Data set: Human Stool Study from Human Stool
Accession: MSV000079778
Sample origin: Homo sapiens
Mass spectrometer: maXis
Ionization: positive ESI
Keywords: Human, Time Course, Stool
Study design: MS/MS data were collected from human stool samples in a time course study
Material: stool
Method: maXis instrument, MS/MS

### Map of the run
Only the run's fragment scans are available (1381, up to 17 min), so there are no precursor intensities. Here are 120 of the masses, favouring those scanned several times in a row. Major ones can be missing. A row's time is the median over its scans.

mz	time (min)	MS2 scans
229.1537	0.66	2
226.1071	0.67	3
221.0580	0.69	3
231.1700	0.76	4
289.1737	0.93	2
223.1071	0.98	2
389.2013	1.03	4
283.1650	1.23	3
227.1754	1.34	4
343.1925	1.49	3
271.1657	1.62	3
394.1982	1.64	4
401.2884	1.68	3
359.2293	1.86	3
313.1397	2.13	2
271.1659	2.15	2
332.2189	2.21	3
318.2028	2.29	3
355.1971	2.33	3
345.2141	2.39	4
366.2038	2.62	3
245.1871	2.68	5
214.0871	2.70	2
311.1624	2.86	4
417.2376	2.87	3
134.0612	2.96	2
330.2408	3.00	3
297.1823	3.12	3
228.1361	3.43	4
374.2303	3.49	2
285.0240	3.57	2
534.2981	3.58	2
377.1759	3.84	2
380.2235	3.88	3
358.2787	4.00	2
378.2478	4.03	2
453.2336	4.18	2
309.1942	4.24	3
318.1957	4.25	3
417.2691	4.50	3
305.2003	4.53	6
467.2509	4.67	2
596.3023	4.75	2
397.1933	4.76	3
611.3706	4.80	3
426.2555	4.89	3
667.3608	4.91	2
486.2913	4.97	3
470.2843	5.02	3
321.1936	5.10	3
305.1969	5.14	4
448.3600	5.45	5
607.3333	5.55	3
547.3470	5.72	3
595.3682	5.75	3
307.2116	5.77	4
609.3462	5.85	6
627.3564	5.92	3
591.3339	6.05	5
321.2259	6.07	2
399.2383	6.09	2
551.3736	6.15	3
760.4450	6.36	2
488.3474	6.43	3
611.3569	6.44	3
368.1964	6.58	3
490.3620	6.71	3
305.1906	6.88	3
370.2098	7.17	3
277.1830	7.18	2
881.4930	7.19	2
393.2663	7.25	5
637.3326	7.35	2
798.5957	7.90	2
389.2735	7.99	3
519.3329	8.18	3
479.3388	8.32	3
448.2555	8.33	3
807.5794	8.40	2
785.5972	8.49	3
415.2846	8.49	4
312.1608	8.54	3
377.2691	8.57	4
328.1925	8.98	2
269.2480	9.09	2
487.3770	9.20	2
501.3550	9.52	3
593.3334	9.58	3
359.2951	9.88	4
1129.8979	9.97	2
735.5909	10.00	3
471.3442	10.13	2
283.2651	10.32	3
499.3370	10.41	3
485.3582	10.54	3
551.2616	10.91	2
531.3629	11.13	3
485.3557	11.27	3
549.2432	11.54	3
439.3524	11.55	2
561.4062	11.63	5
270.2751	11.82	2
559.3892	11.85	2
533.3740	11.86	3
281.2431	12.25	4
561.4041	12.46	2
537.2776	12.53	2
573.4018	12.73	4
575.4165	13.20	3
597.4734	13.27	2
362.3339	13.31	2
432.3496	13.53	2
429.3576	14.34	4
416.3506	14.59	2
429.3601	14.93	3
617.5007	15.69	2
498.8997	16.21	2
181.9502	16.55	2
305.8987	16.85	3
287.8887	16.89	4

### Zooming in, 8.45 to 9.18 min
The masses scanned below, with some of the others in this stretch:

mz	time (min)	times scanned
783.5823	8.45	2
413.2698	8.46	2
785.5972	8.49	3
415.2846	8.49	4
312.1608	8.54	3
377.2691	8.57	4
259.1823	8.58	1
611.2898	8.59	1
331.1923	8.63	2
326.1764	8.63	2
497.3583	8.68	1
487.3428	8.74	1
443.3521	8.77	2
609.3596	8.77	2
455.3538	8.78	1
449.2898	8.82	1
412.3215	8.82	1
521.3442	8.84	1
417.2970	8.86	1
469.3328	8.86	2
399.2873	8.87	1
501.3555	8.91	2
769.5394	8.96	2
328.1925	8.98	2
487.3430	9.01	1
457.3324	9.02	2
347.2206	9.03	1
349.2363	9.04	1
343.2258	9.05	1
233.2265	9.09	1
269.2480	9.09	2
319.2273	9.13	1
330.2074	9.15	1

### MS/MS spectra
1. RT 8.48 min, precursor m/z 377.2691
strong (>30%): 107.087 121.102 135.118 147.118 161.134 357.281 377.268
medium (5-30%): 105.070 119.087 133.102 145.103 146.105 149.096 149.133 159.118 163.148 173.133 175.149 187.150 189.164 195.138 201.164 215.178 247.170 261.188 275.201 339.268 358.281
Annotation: Ion formula probably C23H37O4+. Confidence 0.79.
Annotated peaks: m/z 105.070 C8H9+ | m/z 107.087 C8H11+ | m/z 119.087 C9H11+ | m/z 121.102 C9H13+ | m/z 133.102 C10H13+ | m/z 135.118 C10H15+ | m/z 145.103 C11H13+ | m/z 147.118 C11H15+ | m/z 149.096 C10H13O+ | m/z 149.133 C11H17+ | m/z 159.118 C12H15+ | m/z 161.134 C12H17+ | m/z 163.148 C12H19+ | m/z 173.133 C13H17+ | m/z 175.149 C13H19+ | m/z 187.150 C14H19+ | m/z 189.164 C14H21+ | m/z 195.138 C12H19O2+ | m/z 201.164 C15H21+ | m/z 215.178 C16H23+ | m/z 247.170 C16H23O2+ | m/z 261.188 C17H25O2+ | m/z 275.201 C18H27O2+ | m/z 377.268 C23H37O4+ (precursor)

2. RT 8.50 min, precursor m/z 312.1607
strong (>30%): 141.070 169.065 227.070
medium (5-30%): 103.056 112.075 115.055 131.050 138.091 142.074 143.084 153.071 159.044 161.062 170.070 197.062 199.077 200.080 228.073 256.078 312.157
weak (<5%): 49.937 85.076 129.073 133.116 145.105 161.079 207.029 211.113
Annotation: Ion formula probably C16H26NO3S+. Confidence 0.63.
Annotated peaks: m/z 112.075 C6H10NO+ | m/z 115.055 C9H7+ | m/z 129.073 C7H13S+ | m/z 131.050 C9H7O+ | m/z 138.091 C8H12NO+ | m/z 141.070 C11H9+ | m/z 145.105 C8H17S+ | m/z 153.071 C12H9+ | m/z 159.044 C10H7O2+ | m/z 169.065 C12H9O+ | m/z 197.062 C10H13O2S+

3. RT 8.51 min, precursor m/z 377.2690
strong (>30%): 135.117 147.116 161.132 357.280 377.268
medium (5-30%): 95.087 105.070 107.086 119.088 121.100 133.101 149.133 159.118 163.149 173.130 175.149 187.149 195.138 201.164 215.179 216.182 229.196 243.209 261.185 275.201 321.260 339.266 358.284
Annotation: Ion formula probably C23H37O4+. Confidence 0.79.
Annotated peaks: m/z 95.087 C7H11+ | m/z 105.070 C8H9+ | m/z 107.086 C8H11+ | m/z 119.088 C9H11+ | m/z 121.100 C9H13+ | m/z 133.101 C10H13+ | m/z 135.117 C10H15+ | m/z 147.116 C11H15+ | m/z 149.133 C11H17+ | m/z 159.118 C12H15+ | m/z 161.132 C12H17+ | m/z 163.149 C12H19+ | m/z 175.149 C13H19+ | m/z 187.149 C14H19+ | m/z 195.138 C12H19O2+ | m/z 201.164 C15H21+ | m/z 215.179 C16H23+ | m/z 229.196 C17H25+ | m/z 243.209 C18H27+ | m/z 261.185 C17H25O2+ | m/z 275.201 C18H27O2+ | m/z 377.268 C23H37O4+ (precursor)

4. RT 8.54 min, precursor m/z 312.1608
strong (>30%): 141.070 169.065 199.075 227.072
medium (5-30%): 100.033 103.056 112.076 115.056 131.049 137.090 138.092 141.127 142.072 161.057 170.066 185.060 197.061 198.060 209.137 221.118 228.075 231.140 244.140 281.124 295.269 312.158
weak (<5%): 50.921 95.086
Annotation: Ion formula probably C16H26NO3S+. Confidence 0.63.
Annotated peaks: m/z 95.086 C7H11+ | m/z 112.076 C6H10NO+ | m/z 115.056 C9H7+ | m/z 131.049 C9H7O+ | m/z 138.092 C8H12NO+ | m/z 141.070 C11H9+ | m/z 141.127 C9H17O+ | m/z 169.065 C12H9O+ | m/z 198.060 C9H12NO2S+ | m/z 209.137 C13H21S+ | m/z 221.118 C13H17O3+ (loss of C3H9NS) | m/z 227.072 C11H15O3S+ (loss of C5H11N) | m/z 281.124 C15H21O3S+ (loss of CH5N)

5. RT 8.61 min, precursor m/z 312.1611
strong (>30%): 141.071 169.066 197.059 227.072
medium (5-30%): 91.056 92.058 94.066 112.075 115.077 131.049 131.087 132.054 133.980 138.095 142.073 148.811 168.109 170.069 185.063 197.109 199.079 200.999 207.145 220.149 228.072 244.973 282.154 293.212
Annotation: [M+H]+ of C19H21NO3; best candidate, uncertain: Piperettine, O=C(C=CC=CC=Cc1ccc2c(c1)OCO2)N1CCCCC1. Confidence 0.66. Likely class: Benzodioxoles.
Possible structures for C19H21NO3 [M+H]+ (probability): Piperettine, O=C(C=CC=CC=Cc1ccc2c(c1)OCO2)N1CCCCC1, p=0.66 | other, p=0.34
Annotated peaks: m/z 91.056 C7H7+ | m/z 94.066 C6H8N+ | m/z 112.075 C6H10NO+ | m/z 115.077 C6H11O2+ | m/z 131.049 C9H7O+ | m/z 131.087 C10H11+ | m/z 141.071 C11H9+ | m/z 169.066 C12H9O+ | m/z 197.059 C13H9O2+ | m/z 227.072 C14H11O3+ (loss of C5H11N)

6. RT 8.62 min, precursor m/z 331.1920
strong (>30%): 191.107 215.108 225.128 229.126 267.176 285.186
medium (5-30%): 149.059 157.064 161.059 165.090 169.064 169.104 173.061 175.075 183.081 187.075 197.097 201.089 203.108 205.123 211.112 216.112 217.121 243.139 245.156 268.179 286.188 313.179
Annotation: [M+H]+ of C20H26O4; best candidate, uncertain: Carnosol, CC(C)c1cc2c(c(O)c1O)C13CCCC(C)(C)C1CC2OC3=O. Confidence 0.63. Likely class: Prenol lipids.
Possible structures for C20H26O4 [M+H]+ (probability): Carnosol, CC(C)c1cc2c(c(O)c1O)C13CCCC(C)(C)C1CC2OC3=O, p=0.63 | CC(C)c1cc2c(c(O)c1O)C1C3CCC(C)(C)C1CC2OC3=O, p=0.05 | CC(C)c1cc(O)c2c(c1O)C1CC3C(C)(C)CCCC23C(=O)O1, p=0.04 | CC(C)C1=CC(=O)C2=C(CCC3C(C)(C)CCCC23C(=O)O)C1=O, p=0.03 | other, p=0.25
Annotated peaks: m/z 149.059 C9H9O2+ | m/z 157.064 C11H9O+ | m/z 161.059 C10H9O2+ | m/z 165.090 C10H13O2+ | m/z 169.064 C12H9O+ | m/z 173.061 C11H9O2+ | m/z 175.075 C11H11O2+ | m/z 183.081 C13H11O+ | m/z 187.075 C12H11O2+ | m/z 191.107 C12H15O2+ | m/z 197.097 C14H13O+ | m/z 203.108 C13H15O2+ | m/z 205.123 C13H17O2+ | m/z 211.112 C15H15O+ | m/z 215.108 C14H15O2+ | m/z 217.121 C14H17O2+ | m/z 225.128 C16H17O+ | m/z 243.139 C16H19O2+ (loss of C4H8O2) | m/z 245.156 C16H21O2+ (loss of C4H6O2) | m/z 267.176 C19H23O+ (loss of CH2O2 + H2O) | m/z 285.186 C19H25O2+ (loss of CH2O2) | m/z 313.179 C20H25O3+ (loss of H2O)

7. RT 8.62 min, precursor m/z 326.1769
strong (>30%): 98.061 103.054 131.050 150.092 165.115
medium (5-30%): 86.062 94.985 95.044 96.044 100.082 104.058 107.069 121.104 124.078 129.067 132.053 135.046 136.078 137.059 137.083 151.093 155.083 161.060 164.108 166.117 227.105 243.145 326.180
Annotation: [M+H]+ of C20H23NO3; best candidate, uncertain: O=C(C=CC=CCCC=Cc1ccc2c(c1)OCO2)N1CCCC1. Confidence 0.60. Likely class: Benzodioxoles.
Possible structures for C20H23NO3 [M+H]+ (probability): O=C(C=CC=CCCC=Cc1ccc2c(c1)OCO2)N1CCCC1, p=0.60 | other, p=0.40
Annotated peaks: m/z 86.062 C4H8NO+ | m/z 96.044 C5H6NO+ | m/z 98.061 C5H8NO+ | m/z 103.054 C8H7+ | m/z 107.069 C4H11O3+ | m/z 131.050 C9H7O+ | m/z 135.046 C8H7O2+ | m/z 136.078 C8H10NO+ | m/z 137.059 C8H9O2+ | m/z 150.092 C9H12NO+ | m/z 161.060 C10H9O2+ | m/z 164.108 C10H14NO+ | m/z 227.105 C15H15O2+ (loss of C5H9NO)

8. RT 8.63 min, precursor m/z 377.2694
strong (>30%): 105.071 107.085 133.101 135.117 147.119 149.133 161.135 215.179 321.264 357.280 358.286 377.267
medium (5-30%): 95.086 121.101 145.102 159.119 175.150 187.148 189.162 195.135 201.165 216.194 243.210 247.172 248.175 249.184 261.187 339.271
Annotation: Ion formula C23H37O4+; adduct and structure open. Confidence 0.91. Likely class: Steroids and steroid derivatives.
Annotated peaks: m/z 95.086 C7H11+ | m/z 105.071 C8H9+ | m/z 107.085 C8H11+ | m/z 121.101 C9H13+ | m/z 133.101 C10H13+ | m/z 135.117 C10H15+ | m/z 145.102 C11H13+ | m/z 147.119 C11H15+ | m/z 149.133 C11H17+ | m/z 159.119 C12H15+ | m/z 175.150 C13H19+ | m/z 187.148 C14H19+ | m/z 189.162 C14H21+ | m/z 201.165 C15H21+ | m/z 215.179 C16H23+ | m/z 243.210 C18H27+ | m/z 247.172 C16H23O2+ | m/z 249.184 C16H25O2+ | m/z 261.187 C17H25O2+ | m/z 377.267 C23H37O4+ (precursor)

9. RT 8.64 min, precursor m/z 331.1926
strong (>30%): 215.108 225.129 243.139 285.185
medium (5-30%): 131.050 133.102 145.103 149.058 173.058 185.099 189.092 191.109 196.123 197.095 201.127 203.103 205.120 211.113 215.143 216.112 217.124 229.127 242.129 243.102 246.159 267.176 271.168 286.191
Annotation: [M+H]+ of C20H26O4; best candidate, uncertain: Carnosol, CC(C)c1cc2c(c(O)c1O)C13CCCC(C)(C)C1CC2OC3=O. Confidence 0.61. Likely class: Prenol lipids.
Possible structures for C20H26O4 [M+H]+ (probability): Carnosol, CC(C)c1cc2c(c(O)c1O)C13CCCC(C)(C)C1CC2OC3=O, p=0.61 | CC(C)c1cc2c(c(O)c1O)C1C3CCC(C)(C)C1CC2OC3=O, p=0.05 | CC(C)c1cc(O)c2c(c1O)C1CC3C(C)(C)CCCC23C(=O)O1, p=0.04 | CC(C)C1=CC(=O)C2=C(CCC3C(C)(C)CCCC23C(=O)O)C1=O, p=0.03 | other, p=0.27
Annotated peaks: m/z 131.050 C9H7O+ | m/z 133.102 C10H13+ | m/z 145.103 C11H13+ | m/z 173.058 C11H9O2+ | m/z 189.092 C12H13O2+ | m/z 191.109 C12H15O2+ | m/z 197.095 C14H13O+ | m/z 201.127 C14H17O+ | m/z 211.113 C15H15O+ | m/z 215.108 C14H15O2+ | m/z 215.143 C15H19O+ | m/z 217.124 C14H17O2+ | m/z 225.129 C16H17O+ | m/z 243.102 C15H15O3+ (loss of C5H12O) | m/z 243.139 C16H19O2+ (loss of C4H8O2) | m/z 267.176 C19H23O+ (loss of CH2O2 + H2O) | m/z 271.168 C18H23O2+ (loss of C2H4O2) | m/z 285.185 C19H25O2+ (loss of CH2O2)

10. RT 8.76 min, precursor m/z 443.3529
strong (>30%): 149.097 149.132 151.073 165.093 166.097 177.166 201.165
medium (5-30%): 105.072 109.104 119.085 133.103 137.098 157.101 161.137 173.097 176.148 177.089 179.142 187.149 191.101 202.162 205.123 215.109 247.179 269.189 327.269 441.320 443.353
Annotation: Ion formula probably C29H47O3+. Confidence 0.78.
Annotated peaks: m/z 105.072 C8H9+ | m/z 119.085 C9H11+ | m/z 133.103 C10H13+ | m/z 137.098 C9H13O+ | m/z 149.097 C10H13O+ | m/z 149.132 C11H17+ | m/z 157.101 C12H13+ | m/z 165.093 C10H13O2+ | m/z 173.097 C12H13O+ | m/z 177.166 C13H21+ | m/z 179.142 C12H19O+ | m/z 187.149 C14H19+ | m/z 201.165 C15H21+ | m/z 205.123 C13H17O2+ | m/z 215.109 C14H15O2+ | m/z 269.189 C19H25O+ | m/z 327.269 C23H35O+ | m/z 443.353 C29H47O3+ (precursor)

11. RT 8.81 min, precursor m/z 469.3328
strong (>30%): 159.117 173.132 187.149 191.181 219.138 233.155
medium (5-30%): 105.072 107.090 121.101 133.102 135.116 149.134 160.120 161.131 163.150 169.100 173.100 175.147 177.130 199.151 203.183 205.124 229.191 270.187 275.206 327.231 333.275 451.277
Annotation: Ion formula probably C30H45O4+. Confidence 0.55.
Annotated peaks: m/z 105.072 C8H9+ | m/z 121.101 C9H13+ | m/z 133.102 C10H13+ | m/z 135.116 C10H15+ | m/z 149.134 C11H17+ | m/z 159.117 C12H15+ | m/z 161.131 C12H17+ | m/z 163.150 C12H19+ | m/z 169.100 C13H13+ | m/z 173.132 C13H17+ | m/z 175.147 C13H19+ | m/z 177.130 C12H17O+ | m/z 187.149 C14H19+ | m/z 191.181 C14H23+ | m/z 205.124 C13H17O2+ | m/z 219.138 C14H19O2+ | m/z 233.155 C15H21O2+ | m/z 327.231 C22H31O2+

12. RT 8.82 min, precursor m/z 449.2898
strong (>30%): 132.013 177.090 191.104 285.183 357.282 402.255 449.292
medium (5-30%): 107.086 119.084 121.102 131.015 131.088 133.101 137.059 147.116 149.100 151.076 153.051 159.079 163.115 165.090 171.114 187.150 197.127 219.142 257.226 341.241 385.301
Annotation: Ion formula probably C26H41O6+. This ion alone may not settle the call. Confidence 0.62.
Annotated peaks: m/z 107.086 C8H11+ | m/z 119.084 C9H11+ | m/z 121.102 C9H13+ | m/z 131.088 C10H11+ | m/z 133.101 C10H13+ | m/z 137.059 C8H9O2+ | m/z 147.116 C11H15+ | m/z 151.076 C9H11O2+ | m/z 165.090 C10H13O2+ | m/z 177.090 C11H13O2+ | m/z 187.150 C14H19+ | m/z 257.226 C19H29+ | m/z 285.183 C19H25O2+ | m/z 357.282 C24H37O2+ (loss of C2H4O4) | m/z 449.292 C26H41O6+ (precursor)

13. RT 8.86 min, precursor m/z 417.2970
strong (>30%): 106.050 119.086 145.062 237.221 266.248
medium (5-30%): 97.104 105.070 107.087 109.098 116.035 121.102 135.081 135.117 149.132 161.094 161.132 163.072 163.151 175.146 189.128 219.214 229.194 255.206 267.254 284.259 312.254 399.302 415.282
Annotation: Likely formula C21H40N2O6 ([M+H]+, ion C21H41N2O6+). Confidence 0.91.
Possible structures for C21H40N2O6 [M+H]+ (probability): CCCCCCCCCCCCCC(O)CC(=O)NCC(=O)NC(CO)C(=O)O (in silico), p=0.13 | CC(C)CCCCCCCCCCC(O)CC(=O)NCC(=O)NC(CO)C(=O)O (in silico), p=0.07 | other, p=0.80
Annotated peaks: m/z 105.070 C8H9+ | m/z 106.050 C3H8NO3+ | m/z 107.087 C8H11+ | m/z 116.035 C4H6NO3+ | m/z 119.086 C9H11+ | m/z 121.102 C9H13+ | m/z 135.081 C9H11O+ | m/z 135.117 C10H15+ | m/z 145.062 C5H9N2O3+ | m/z 149.132 C11H17+ | m/z 161.094 C6H13N2O3+ | m/z 161.132 C12H17+ | m/z 163.072 C5H11N2O4+ | m/z 175.146 C8H19N2O2+ | m/z 189.128 C13H17O+ | m/z 237.221 C16H29O+ | m/z 255.206 C14H27N2O2+ | m/z 266.248 C17H32NO+ | m/z 284.259 C17H34NO2+ | m/z 312.254 C18H34NO3+

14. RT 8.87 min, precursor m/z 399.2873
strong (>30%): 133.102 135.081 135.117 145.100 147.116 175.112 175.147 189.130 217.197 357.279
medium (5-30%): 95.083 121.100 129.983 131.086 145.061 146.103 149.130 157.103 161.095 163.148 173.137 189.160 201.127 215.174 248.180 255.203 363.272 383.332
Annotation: Ion formula C21H39N2O5+; adduct and structure open. This ion alone may not settle the call. Confidence 0.94.
Annotated peaks: m/z 121.100 C9H13+ | m/z 131.086 C10H11+ | m/z 133.102 C10H13+ | m/z 135.081 C9H11O+ | m/z 135.117 C10H15+ | m/z 145.061 C5H9N2O3+ | m/z 145.100 C11H13+ | m/z 147.116 C11H15+ | m/z 149.130 C6H17N2O2+ | m/z 157.103 C12H13+ | m/z 163.148 C12H19+ | m/z 175.112 C12H15O+ | m/z 175.147 C13H19+ | m/z 189.130 C13H17O+ | m/z 189.160 C9H21N2O2+ | m/z 201.127 C14H17O+ | m/z 215.174 C11H23N2O2+ | m/z 217.197 C16H25+ | m/z 357.279 C19H37N2O4+ (loss of C2H2O)

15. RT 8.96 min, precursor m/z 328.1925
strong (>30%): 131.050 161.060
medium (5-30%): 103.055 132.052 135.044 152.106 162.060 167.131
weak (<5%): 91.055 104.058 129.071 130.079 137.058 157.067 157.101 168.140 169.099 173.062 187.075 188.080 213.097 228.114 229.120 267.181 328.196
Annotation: Ion formula probably C20H26NO3+. This scan alone may not settle the call. Confidence 0.62.
Annotated peaks: m/z 103.055 C8H7+ | m/z 131.050 C9H7O+ | m/z 135.044 C8H7O2+ | m/z 152.106 C9H14NO+ | m/z 161.060 C10H9O2+

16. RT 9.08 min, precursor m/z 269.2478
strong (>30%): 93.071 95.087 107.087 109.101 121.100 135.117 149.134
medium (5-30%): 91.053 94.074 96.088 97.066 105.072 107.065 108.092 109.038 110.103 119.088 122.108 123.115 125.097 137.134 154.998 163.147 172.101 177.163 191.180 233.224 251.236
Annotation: Ion formula C17H33O2+; adduct and structure open. Confidence 1.00.
Annotated peaks: m/z 91.053 C7H7+ | m/z 93.071 C7H9+ | m/z 95.087 C7H11+ | m/z 97.066 C6H9O+ | m/z 105.072 C8H9+ | m/z 107.087 C8H11+ | m/z 109.101 C8H13+ | m/z 119.088 C9H11+ | m/z 121.100 C9H13+ | m/z 125.097 C8H13O+ | m/z 135.117 C10H15+ | m/z 137.134 C10H17+ | m/z 191.180 C14H23+ | m/z 251.236 C17H31O+ (loss of H2O)

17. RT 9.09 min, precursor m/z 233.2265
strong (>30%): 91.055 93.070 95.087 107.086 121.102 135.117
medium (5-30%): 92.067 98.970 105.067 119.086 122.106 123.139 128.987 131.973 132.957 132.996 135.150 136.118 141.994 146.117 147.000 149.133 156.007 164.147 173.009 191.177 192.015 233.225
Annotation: Ion formula probably C17H29+. Much of the strong signal is not assigned to this ion.

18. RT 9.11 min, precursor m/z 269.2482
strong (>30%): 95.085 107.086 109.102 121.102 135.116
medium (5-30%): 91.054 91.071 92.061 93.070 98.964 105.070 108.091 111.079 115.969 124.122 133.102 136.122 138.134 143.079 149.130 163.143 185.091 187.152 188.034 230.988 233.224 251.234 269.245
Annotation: Ion formula C17H33O2+; adduct and structure open. Confidence 1.00.
Annotated peaks: m/z 91.054 C7H7+ | m/z 93.070 C7H9+ | m/z 95.085 C7H11+ | m/z 105.070 C8H9+ | m/z 107.086 C8H11+ | m/z 109.102 C8H13+ | m/z 121.102 C9H13+ | m/z 133.102 C10H13+ | m/z 135.116 C10H15+ | m/z 269.245 C17H33O2+ (precursor)

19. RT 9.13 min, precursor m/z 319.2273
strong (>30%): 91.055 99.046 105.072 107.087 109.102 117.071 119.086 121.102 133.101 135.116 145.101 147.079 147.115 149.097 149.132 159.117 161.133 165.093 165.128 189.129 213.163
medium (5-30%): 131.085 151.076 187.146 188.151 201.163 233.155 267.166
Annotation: Ion formula C20H31O3+; adduct and structure open. Confidence 0.99.
Annotated peaks: m/z 91.055 C7H7+ | m/z 99.046 C5H7O2+ | m/z 105.072 C8H9+ | m/z 107.087 C8H11+ | m/z 109.102 C8H13+ | m/z 117.071 C9H9+ | m/z 119.086 C9H11+ | m/z 121.102 C9H13+ | m/z 131.085 C10H11+ | m/z 133.101 C10H13+ | m/z 135.116 C10H15+ | m/z 145.101 C11H13+ | m/z 149.097 C10H13O+ | m/z 149.132 C11H17+ | m/z 151.076 C9H11O2+ | m/z 159.117 C12H15+ | m/z 161.133 C12H17+ | m/z 165.093 C10H13O2+ | m/z 165.128 C11H17O+ | m/z 189.129 C13H17O+ | m/z 201.163 C15H21+ | m/z 213.163 C16H21+ | m/z 233.155 C15H21O2+ (loss of C5H10O)

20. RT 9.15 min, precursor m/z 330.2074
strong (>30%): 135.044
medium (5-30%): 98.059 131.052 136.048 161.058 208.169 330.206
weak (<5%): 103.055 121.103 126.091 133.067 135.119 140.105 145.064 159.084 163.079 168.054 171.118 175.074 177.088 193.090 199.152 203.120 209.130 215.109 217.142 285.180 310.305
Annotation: Ion formula C20H28NO3+; adduct and structure open. Confidence 1.00. Likely class: Benzodioxoles.
Annotated peaks: m/z 98.059 C5H8NO+ | m/z 126.091 C7H12NO+ | m/z 135.044 C8H7O2+ | m/z 208.169 C13H22NO+ | m/z 330.206 C20H28NO3+ (precursor)

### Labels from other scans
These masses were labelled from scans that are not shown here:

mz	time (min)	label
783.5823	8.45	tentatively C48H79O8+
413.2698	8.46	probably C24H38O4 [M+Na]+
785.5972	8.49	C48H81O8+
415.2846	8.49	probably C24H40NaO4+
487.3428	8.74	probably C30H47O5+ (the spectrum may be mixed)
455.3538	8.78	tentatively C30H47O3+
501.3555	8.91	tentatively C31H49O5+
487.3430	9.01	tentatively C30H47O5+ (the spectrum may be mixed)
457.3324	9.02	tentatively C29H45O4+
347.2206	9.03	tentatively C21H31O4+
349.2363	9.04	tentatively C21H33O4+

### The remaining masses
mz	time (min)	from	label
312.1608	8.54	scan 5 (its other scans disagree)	tentatively Piperettine, C19H21NO3 [M+H]+
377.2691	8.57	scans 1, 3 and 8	tentatively C23H37O4+
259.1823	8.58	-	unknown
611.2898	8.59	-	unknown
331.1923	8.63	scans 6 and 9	tentatively Carnosol, C20H26O4 [M+H]+
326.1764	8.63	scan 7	tentatively O=C(C=CC=CCCC=Cc1ccc2c(c1)OCO2)N1CCCC1, C20H23NO3 [M+H]+
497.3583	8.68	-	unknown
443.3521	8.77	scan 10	tentatively C29H47O3+
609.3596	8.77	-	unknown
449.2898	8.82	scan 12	tentatively C26H41O6+
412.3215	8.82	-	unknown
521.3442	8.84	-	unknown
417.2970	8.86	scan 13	probably C21H40N2O6 [M+H]+
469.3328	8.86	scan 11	tentatively C30H45O4+
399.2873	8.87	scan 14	probably C21H39N2O5+
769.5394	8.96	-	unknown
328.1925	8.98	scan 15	tentatively C20H26NO3+
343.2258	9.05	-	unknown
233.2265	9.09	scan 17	tentatively C17H29+ (the spectrum may be mixed)
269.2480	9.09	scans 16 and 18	C17H33O2+
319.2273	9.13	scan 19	C20H31O3+
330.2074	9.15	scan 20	C20H28NO3+